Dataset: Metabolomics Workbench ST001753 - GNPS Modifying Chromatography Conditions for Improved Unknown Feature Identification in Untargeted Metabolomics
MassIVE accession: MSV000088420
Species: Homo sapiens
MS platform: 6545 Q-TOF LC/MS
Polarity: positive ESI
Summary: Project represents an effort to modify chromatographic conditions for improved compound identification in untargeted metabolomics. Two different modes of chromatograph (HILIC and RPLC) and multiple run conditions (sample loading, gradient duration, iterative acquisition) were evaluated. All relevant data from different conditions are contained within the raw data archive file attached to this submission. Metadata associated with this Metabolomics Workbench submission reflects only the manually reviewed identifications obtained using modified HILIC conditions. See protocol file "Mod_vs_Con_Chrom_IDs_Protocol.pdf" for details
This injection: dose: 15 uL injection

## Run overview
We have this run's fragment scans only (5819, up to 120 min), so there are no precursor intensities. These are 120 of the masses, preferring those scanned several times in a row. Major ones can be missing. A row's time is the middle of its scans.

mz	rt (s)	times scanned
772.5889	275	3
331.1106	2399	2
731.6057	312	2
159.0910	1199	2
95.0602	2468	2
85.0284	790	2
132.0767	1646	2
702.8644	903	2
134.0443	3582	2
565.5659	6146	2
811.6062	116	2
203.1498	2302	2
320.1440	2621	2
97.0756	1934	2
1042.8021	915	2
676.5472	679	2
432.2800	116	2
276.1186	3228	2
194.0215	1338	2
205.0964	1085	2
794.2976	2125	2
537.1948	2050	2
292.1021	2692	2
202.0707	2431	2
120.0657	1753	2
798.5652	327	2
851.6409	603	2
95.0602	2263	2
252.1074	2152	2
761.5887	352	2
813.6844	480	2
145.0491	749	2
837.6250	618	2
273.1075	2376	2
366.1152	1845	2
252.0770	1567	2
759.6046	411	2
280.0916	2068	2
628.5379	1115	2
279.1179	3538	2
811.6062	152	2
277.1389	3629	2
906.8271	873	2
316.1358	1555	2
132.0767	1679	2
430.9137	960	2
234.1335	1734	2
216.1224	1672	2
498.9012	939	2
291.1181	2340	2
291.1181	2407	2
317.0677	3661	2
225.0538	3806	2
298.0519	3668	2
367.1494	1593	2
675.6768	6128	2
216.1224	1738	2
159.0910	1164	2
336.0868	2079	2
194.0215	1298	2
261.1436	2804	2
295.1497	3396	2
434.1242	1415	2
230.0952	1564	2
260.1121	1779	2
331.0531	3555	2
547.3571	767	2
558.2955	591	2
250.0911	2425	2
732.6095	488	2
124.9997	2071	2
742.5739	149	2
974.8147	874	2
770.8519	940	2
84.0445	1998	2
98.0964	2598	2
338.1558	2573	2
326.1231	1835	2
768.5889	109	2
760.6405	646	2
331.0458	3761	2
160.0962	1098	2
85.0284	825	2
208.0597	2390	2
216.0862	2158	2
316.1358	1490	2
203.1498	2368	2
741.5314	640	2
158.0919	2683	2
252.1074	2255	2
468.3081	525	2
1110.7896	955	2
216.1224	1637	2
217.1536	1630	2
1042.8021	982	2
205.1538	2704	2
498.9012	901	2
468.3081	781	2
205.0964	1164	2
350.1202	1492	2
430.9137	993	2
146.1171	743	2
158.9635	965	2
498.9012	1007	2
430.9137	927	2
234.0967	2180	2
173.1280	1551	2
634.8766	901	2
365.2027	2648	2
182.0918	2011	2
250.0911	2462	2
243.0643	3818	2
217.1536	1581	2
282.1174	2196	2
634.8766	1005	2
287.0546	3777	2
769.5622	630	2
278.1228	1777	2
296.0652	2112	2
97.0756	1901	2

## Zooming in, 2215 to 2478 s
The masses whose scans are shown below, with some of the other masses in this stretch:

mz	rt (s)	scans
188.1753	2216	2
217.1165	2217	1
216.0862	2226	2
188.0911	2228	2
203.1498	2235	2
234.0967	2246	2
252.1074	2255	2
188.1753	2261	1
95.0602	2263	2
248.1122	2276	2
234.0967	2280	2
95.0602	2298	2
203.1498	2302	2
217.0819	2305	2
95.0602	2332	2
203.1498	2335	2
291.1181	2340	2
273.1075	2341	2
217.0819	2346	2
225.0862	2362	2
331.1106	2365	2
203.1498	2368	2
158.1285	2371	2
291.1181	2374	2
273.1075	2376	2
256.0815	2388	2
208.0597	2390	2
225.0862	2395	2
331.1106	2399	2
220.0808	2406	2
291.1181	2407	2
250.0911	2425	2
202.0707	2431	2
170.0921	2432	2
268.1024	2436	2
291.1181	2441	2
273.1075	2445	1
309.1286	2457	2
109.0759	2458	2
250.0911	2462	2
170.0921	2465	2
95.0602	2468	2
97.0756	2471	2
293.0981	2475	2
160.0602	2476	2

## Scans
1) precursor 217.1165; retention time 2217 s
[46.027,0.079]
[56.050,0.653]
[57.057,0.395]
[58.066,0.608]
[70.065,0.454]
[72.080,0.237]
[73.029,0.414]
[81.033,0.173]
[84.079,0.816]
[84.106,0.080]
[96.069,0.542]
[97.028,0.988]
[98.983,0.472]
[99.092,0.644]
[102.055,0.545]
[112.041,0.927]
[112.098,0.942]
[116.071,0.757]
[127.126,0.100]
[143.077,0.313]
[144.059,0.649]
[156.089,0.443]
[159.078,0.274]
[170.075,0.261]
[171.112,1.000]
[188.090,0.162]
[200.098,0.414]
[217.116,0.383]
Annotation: Mass differences fit CH2O2 to 171.112. Small ions: 102.055 C4H8NO2+, 72.080 C4H10N+, 70.065 C4H8N+, 58.066 C3H8N+. Possible markers: 70.065 (proline immonium).

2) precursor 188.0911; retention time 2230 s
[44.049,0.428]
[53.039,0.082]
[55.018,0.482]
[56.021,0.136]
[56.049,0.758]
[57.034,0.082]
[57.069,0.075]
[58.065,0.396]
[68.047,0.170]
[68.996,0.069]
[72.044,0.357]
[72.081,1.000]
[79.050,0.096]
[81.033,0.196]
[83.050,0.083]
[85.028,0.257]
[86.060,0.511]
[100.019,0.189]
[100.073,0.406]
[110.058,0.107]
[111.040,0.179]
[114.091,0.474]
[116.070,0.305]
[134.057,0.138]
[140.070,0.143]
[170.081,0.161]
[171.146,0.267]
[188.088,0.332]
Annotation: Ion formula C8H14NO4+; adduct and structure open.
Peaks:
- 170.081 C8H12NO3+ loss of H2O
- 140.070 C7H10NO2+ loss of CH4O2
- 116.070 C5H10NO2+ loss of C3H4O2
- 114.091 C6H12NO+ loss of C2H2O3
- 86.060 C4H8NO+
- 85.028 C4H5O2+
- 83.050 C5H7O+
- 81.033 C5H5O+
- 72.081 C4H10N+
- 72.044 C3H6NO+
- 68.996 C3HO2+
- 58.065 C3H8N+
- 57.034 C3H5O+
- 56.049 C3H6N+
- 55.018 C3H3O+
- 53.039 C4H5+
- 44.049 C2H6N+

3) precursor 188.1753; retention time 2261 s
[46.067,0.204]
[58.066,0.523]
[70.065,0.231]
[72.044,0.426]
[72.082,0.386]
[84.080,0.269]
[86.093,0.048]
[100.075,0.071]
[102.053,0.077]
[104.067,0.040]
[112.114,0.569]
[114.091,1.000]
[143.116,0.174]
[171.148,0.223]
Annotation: N8-Acetylspermidine, C9H21N3O, [M+H]+, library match (level 2). SMILES CC(O)=NCCCCNCCCN.
Peaks:
- 171.148 C9H19N2O+ loss of NH3
- 114.091 C6H12NO+ loss of C3H10N2
- 100.075 C5H10NO+ loss of C4H12N2
- 84.080 C5H10N+
- 72.082 C4H10N+
- 72.044 C3H6NO+
- 58.066 C3H8N+

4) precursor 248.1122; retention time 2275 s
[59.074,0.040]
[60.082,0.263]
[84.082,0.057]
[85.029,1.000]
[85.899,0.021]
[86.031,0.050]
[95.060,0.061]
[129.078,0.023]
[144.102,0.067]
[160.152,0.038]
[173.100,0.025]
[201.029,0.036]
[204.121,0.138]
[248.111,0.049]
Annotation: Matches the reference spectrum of Malonylcarnitine. Formula C10H17NO6, ion [M+H]+, structure C[N+](C)(C)CC(CC(=O)[O-])OC(=O)CC(=O)O.
Peaks:
- 248.111 precursor
- 144.102 C7H14NO2+
- 85.029 C4H5O2+ acylcarnitine marker
- 60.082 C3H10N+ protonated trimethylamine

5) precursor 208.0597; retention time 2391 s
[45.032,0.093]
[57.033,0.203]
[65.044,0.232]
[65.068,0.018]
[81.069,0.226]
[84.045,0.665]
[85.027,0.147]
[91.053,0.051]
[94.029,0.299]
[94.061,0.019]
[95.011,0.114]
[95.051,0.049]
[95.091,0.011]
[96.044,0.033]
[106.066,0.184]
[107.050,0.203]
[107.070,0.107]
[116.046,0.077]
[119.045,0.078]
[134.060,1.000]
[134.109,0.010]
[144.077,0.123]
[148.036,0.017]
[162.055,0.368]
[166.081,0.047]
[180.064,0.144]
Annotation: Ion formula C10H10NO4+; adduct and structure open.
Peaks:
- 162.055 C9H8NO2+ loss of CH2O2
- 134.060 C8H8NO+ loss of C2H2O3
- 106.066 C7H8N+
- 94.029 C5H4NO+
- 84.045 C4H6NO+
- 57.033 C3H5O+
- 45.032 C2H5O+

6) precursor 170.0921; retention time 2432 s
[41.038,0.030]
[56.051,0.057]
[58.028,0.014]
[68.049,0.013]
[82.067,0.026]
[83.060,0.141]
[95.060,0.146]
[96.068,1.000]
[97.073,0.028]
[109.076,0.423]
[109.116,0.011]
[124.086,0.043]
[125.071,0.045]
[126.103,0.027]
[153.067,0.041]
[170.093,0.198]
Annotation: Ion formula C7H12N3O2+; adduct and structure open. Class: Carboxylic acids and derivatives.
Peaks:
- 170.093 precursor
- 153.067 C7H9N2O2+ loss of NH3
- 125.071 C6H9N2O+ loss of CH3NO
- 124.086 C6H10N3+ loss of CH2O2
- 109.076 C6H9N2+ loss of CH3NO2
- 95.060 C5H7N2+ loss of C2H5NO2
- 83.060 C4H7N2+ loss of C3H5NO2
Ranked candidates:
- 3-methylhistidine, C[n+]1c[nH]cc1CC(N)C(=O)O as [M+H]+, p=35%
- 1-Methyl-L-histidine, Cn1cnc(CC(N)C(=O)O)c1 as [M+H]+, p=3%
- other, p=62%

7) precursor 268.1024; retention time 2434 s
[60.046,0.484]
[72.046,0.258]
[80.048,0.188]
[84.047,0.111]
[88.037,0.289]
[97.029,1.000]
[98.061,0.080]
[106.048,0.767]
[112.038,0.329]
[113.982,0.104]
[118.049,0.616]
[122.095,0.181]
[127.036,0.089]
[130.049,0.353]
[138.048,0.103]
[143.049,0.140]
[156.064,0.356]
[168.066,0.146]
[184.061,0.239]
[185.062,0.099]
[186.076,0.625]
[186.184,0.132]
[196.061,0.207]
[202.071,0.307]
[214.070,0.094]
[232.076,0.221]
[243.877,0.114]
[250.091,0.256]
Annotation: Best ion formula, uncertain: C9H18NO8+.
Peaks:
- 250.091 C9H16NO7+ loss of H2O
- 214.070 C9H12NO5+ loss of 3 H2O
- 202.071 C8H12NO5+
- 196.061 C9H10NO4+
- 186.076 C8H12NO4+
- 184.061 C8H10NO4+
- 168.066 C8H10NO3+
- 156.064 C7H10NO3+
- 130.049 C5H8NO3+
- 118.049 C4H8NO3+
- 113.982 C3NO4+
- 112.038 C5H6NO2+
- 98.061 C5H8NO+
- 97.029 C5H5O2+
- 80.048 C5H6N+
Ranked candidates for C9H17NO8 [M+H]+:
- Neuraminic acid, NC1C(O)CC(O)(C(=O)O)OC1C(O)C(O)CO, p=25%
- 5-amino-4,6,7,8,9-pentahydroxy-2-oxononanoic acid, NC(C(O)CC(=O)C(=O)O)C(O)C(O)C(O)CO, p=12%
- N-(1-Deoxy-1-fructosyl)serine, O=C(O)C(CO)NCC1(O)OC(CO)C(O)C1O, p=6%
- other, p=57%

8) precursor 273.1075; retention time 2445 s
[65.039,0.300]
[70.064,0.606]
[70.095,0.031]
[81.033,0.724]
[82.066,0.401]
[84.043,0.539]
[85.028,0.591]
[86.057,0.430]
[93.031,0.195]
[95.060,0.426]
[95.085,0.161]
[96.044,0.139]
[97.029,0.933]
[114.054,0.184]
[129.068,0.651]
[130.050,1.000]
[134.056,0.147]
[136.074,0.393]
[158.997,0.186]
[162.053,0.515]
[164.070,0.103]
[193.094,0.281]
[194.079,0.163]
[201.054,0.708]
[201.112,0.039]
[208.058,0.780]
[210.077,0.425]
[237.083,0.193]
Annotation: Best ion formula, uncertain: C11H17N2O6+.
Peaks:
- 210.077 C10H12NO4+ loss of CH5NO2
- 164.070 C9H10NO2+
- 130.050 C5H8NO3+
- 114.054 C5H8NO2+
- 97.029 C5H5O2+
- 96.044 C5H6NO+
- 95.085 C7H11+
- 95.060 C5H7N2+
- 85.028 C4H5O2+
- 84.043 C4H6NO+
- 82.066 C5H8N+
- 81.033 C5H5O+
- 70.064 C4H8N+
- 65.039 C5H5+

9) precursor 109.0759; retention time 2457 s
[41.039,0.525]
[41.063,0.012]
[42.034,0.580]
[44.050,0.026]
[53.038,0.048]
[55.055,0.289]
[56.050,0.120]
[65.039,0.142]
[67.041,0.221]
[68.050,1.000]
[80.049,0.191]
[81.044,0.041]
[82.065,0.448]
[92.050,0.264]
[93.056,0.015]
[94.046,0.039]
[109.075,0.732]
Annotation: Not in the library, but it fragments like 1-Methylhistamine (Cn1cnc(CCN)c1) offset by -17.0265 = -H3N. 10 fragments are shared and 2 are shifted. Ion formula C6H9N2+. Likely change: ammonia lost, in the source or from an ammonium adduct. The link is tentative.
Peaks:
- 109.075 precursor
- 92.050 C6H6N+ loss of NH3
- 82.065 C5H8N+ loss of HCN
- 81.044 C4H5N2+ loss of C2H4
- 80.049 C5H6N+ loss of CH3N
- 68.050 C4H6N+ loss of C2H3N
- 65.039 C5H5+ loss of CH4N2
- 56.050 C3H6N+ loss of C3H3N
- 55.055 C4H7+ loss of C2H2N2
- 53.038 C4H5+ loss of C2H4N2
- 42.034 C2H4N+ loss of C4H5N
- 41.039 C3H5+ loss of C3H4N2

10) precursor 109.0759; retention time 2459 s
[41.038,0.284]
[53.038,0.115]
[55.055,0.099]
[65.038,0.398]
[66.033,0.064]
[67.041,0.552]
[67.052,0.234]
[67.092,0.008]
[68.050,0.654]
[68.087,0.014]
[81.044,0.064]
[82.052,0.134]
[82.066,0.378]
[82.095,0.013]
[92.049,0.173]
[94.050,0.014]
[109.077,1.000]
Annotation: Ion formula C6H9N2+; adduct and structure open.
Peaks:
- 109.077 precursor
- 92.049 C6H6N+ loss of NH3
- 82.066 C5H8N+ loss of HCN
- 81.044 C4H5N2+ loss of C2H4
- 68.050 C4H6N+ loss of C2H3N
- 66.033 C4H4N+ loss of C2H5N
- 65.038 C5H5+ loss of CH4N2
- 55.055 C4H7+ loss of C2H2N2
- 53.038 C4H5+ loss of C2H4N2
- 41.038 C3H5+ loss of C3H4N2

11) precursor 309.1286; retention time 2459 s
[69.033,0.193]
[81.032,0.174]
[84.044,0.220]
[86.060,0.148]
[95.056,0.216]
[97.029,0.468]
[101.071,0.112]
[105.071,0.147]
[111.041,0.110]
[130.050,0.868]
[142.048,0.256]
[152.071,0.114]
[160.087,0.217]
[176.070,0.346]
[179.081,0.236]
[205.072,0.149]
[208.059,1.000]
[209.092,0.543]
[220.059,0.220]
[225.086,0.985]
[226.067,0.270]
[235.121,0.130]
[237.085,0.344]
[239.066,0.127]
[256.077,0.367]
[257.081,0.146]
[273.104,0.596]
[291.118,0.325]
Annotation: Ion C11H21N2O8+, likely [M+H]+ of C11H20N2O8; structure open.
Peaks:
- 291.118 C11H19N2O7+ loss of H2O
- 239.066 C10H11N2O5+
- 225.086 C10H13N2O4+
- 220.059 C11H10NO4+
- 209.092 C10H13N2O3+
- 208.059 C10H10NO4+
- 205.072 C8H13O6+
- 179.081 C9H11N2O2+
- 176.070 C10H10NO2+
- 152.071 C8H10NO2+
- 130.050 C5H8NO3+
- 105.071 C8H9+
- 101.071 C4H9N2O+
- 97.029 C5H5O2+
- 86.060 C4H8NO+
- 84.044 C4H6NO+
- 69.033 C4H5O+
Ranked candidates for C11H20N2O8 [M+H]+:
- NC(=O)CCC(NCC(=O)C(O)C(O)C(O)CO)C(=O)O, p=45%
- NC(=O)CCC(NC(C=O)C(O)C(O)C(O)CO)C(=O)O (in silico), p=3%
- other, p=52%

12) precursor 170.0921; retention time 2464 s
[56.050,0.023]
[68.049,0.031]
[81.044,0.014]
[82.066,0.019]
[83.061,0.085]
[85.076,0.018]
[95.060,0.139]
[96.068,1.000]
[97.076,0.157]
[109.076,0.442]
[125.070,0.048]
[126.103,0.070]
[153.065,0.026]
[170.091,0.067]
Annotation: [M+H]+, C7H11N3O2, Cn1cncc1CC(N)C(=O)O, 3-methylhistidine [level 2] Alternative with the same formula: 1-Methyl-L-histidine (Cn1cnc(CC(N)C(=O)O)c1).
Peaks:
- 170.091 precursor
- 153.065 C7H9N2O2+ loss of NH3
- 126.103 C6H12N3+ loss of CO2
- 125.070 C6H9N2O+ loss of CH3NO
- 109.076 C6H9N2+ loss of CH3NO2
- 97.076 C5H9N2+ loss of C2H3NO2
- 95.060 C5H7N2+ loss of C2H5NO2
- 83.061 C4H7N2+ loss of C3H5NO2
- 68.049 C4H6N+

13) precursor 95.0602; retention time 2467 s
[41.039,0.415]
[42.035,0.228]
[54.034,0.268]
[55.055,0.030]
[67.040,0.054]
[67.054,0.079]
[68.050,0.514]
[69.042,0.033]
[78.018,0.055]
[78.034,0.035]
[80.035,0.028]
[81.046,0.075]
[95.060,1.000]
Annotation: Ion formula C5H7N2+; adduct and structure open. Possibly formed in the source.
Peaks:
- 95.060 precursor
- 78.034 C5H4N+ loss of NH3
- 68.050 C4H6N+ loss of HCN
- 55.055 C4H7+ loss of CN2
- 54.034 C3H4N+ loss of C2H3N
- 41.039 C3H5+ loss of C2H2N2

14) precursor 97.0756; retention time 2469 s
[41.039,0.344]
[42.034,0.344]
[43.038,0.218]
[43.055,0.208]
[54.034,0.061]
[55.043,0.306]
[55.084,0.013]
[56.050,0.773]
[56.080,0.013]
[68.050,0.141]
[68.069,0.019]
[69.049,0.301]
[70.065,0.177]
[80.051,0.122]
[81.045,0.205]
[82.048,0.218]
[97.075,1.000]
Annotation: Ion formula C5H9N2+; adduct and structure open.
Peaks:
- 97.075 precursor
- 81.045 C4H5N2+ loss of CH4
- 70.065 C4H8N+ loss of HCN
- 68.050 C4H6N+ loss of CH3N
- 56.050 C3H6N+ loss of C2H3N
- 54.034 C3H4N+ loss of C2H5N
- 43.055 C3H7+ loss of C2H2N2
- 42.034 C2H4N+ loss of C3H5N
- 41.039 C3H5+ loss of C2H4N2

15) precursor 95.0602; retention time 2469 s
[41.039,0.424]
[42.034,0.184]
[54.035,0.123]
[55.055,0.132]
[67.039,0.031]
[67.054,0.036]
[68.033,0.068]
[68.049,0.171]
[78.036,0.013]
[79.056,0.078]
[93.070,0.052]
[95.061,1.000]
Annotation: Ion C5H7N2+, likely [M+H]+ of C5H6N2; structure open.
Peaks:
- 95.061 precursor
- 68.049 C4H6N+ loss of HCN
- 55.055 C4H7+ loss of CN2
- 54.035 C3H4N+ loss of C2H3N
- 42.034 C2H4N+ loss of C3H3N
- 41.039 C3H5+ loss of C2H2N2

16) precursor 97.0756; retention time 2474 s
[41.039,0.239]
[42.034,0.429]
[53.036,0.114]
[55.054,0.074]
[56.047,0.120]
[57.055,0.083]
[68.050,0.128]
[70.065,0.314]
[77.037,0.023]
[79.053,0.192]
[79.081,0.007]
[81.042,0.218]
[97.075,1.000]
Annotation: Ion C5H9N2+, likely [M+H]+ of C5H8N2; structure open.
Peaks:
- 97.075 precursor
- 70.065 C4H8N+ loss of HCN
- 68.050 C4H6N+ loss of CH3N
- 55.054 C4H7+ loss of CH2N2
- 42.034 C2H4N+ loss of C3H5N
- 41.039 C3H5+ loss of C2H4N2
Ranked candidates for C5H8N2 [M+H]+:
- 3,5-Dimethylpyrazole, Cc1cc(C)[nH]n1, p=28%
- 5-ethylidene-1,4-dihydroimidazole, CC=C1CN=CN1, p=6%
- 1,4-Dimethyl-1H-imidazole, Cc1cn(C)cn1, p=4%
- other, p=62%

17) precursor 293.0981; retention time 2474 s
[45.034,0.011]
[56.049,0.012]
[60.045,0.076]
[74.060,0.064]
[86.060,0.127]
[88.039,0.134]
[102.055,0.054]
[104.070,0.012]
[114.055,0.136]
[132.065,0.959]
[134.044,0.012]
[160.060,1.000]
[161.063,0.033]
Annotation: Neutral formula C10H16N2O8 ([M+H]+); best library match EDTA, SMILES O=C(O)CN(CCN(CC(=O)O)CC(=O)O)CC(=O)O.
Peaks:
- 160.060 C6H10NO4+
- 132.065 C5H10NO3+
- 114.055 C5H8NO2+
- 104.070 C4H10NO2+
- 102.055 C4H8NO2+
- 88.039 C3H6NO2+
- 86.060 C4H8NO+
- 74.060 C3H8NO+
- 60.045 C2H6NO+
- 56.049 C3H6N+

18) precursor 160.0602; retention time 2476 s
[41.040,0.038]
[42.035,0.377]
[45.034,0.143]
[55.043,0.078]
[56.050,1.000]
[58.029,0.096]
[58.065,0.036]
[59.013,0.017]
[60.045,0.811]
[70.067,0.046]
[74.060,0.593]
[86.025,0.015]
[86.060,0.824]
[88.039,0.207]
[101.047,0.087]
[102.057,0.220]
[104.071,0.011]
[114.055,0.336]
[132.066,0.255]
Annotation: Ion formula C6H10NO4+; adduct and structure open.
Peaks:
- 132.066 C5H10NO3+ loss of CO
- 114.055 C5H8NO2+ loss of CH2O2
- 88.039 C3H6NO2+ loss of C3H4O2
- 86.060 C4H8NO+ loss of C2H2O3
- 74.060 C3H8NO+ loss of C3H2O3
- 60.045 C2H6NO+
- 58.029 C2H4NO+
- 56.050 C3H6N+
- 45.034 C2H5O+
- 42.035 C2H4N+

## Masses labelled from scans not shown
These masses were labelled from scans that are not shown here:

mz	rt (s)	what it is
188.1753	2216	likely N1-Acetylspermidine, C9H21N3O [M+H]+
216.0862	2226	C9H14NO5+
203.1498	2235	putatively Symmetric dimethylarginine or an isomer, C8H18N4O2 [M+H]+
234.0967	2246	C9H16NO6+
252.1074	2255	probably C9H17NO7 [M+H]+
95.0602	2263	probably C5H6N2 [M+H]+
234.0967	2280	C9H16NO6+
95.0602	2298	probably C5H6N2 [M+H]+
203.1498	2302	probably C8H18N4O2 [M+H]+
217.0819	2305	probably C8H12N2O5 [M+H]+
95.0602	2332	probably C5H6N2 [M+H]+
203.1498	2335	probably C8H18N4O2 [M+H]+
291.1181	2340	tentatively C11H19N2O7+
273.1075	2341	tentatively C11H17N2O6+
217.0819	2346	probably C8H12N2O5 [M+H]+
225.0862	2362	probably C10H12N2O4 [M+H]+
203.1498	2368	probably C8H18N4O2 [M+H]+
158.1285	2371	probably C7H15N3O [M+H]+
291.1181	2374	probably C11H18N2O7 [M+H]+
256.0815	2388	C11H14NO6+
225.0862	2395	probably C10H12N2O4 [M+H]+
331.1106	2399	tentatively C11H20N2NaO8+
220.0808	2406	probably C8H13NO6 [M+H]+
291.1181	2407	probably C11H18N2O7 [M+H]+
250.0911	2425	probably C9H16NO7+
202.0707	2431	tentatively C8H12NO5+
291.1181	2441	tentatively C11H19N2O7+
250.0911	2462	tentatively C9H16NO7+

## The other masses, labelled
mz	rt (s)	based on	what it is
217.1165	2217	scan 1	unknown
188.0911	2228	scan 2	C8H14NO4+
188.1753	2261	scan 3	putatively N8-Acetylspermidine, C9H21N3O [M+H]+
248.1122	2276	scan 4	putatively Malonylcarnitine, C10H17NO6 [M+H]+
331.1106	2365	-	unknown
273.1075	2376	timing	probably [M+H-H2O]+ of the molecule that gives 291.1181 (C11H18N2O7)
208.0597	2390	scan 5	C10H10NO4+
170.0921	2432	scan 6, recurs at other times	C7H12N3O2+ (perhaps background, or a peak's tail)
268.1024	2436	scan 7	tentatively C9H18NO8+
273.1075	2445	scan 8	tentatively C11H17N2O6+
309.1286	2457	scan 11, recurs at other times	probably C11H20N2O8 [M+H]+ (perhaps background, or a peak's tail)
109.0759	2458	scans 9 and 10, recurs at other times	C6H9N2+ (perhaps background, or a peak's tail)
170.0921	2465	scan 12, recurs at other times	putatively 3-methylhistidine or an isomer, C7H11N3O2 [M+H]+ (perhaps background, or a peak's tail)
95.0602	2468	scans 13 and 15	probably C5H6N2 [M+H]+
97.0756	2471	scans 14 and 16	probably C5H8N2 [M+H]+
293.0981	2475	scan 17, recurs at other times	putatively EDTA, C10H16N2O8 [M+H]+, usually a lab contaminant (perhaps background, or a peak's tail)
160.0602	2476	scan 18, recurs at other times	C6H10NO4+ (perhaps background, or a peak's tail)

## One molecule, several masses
- At 2374 s, 2 masses probably come from one molecule, C11H18N2O7: 291.1181 [M+H]+ and 273.1075 [M+H-H2O]+.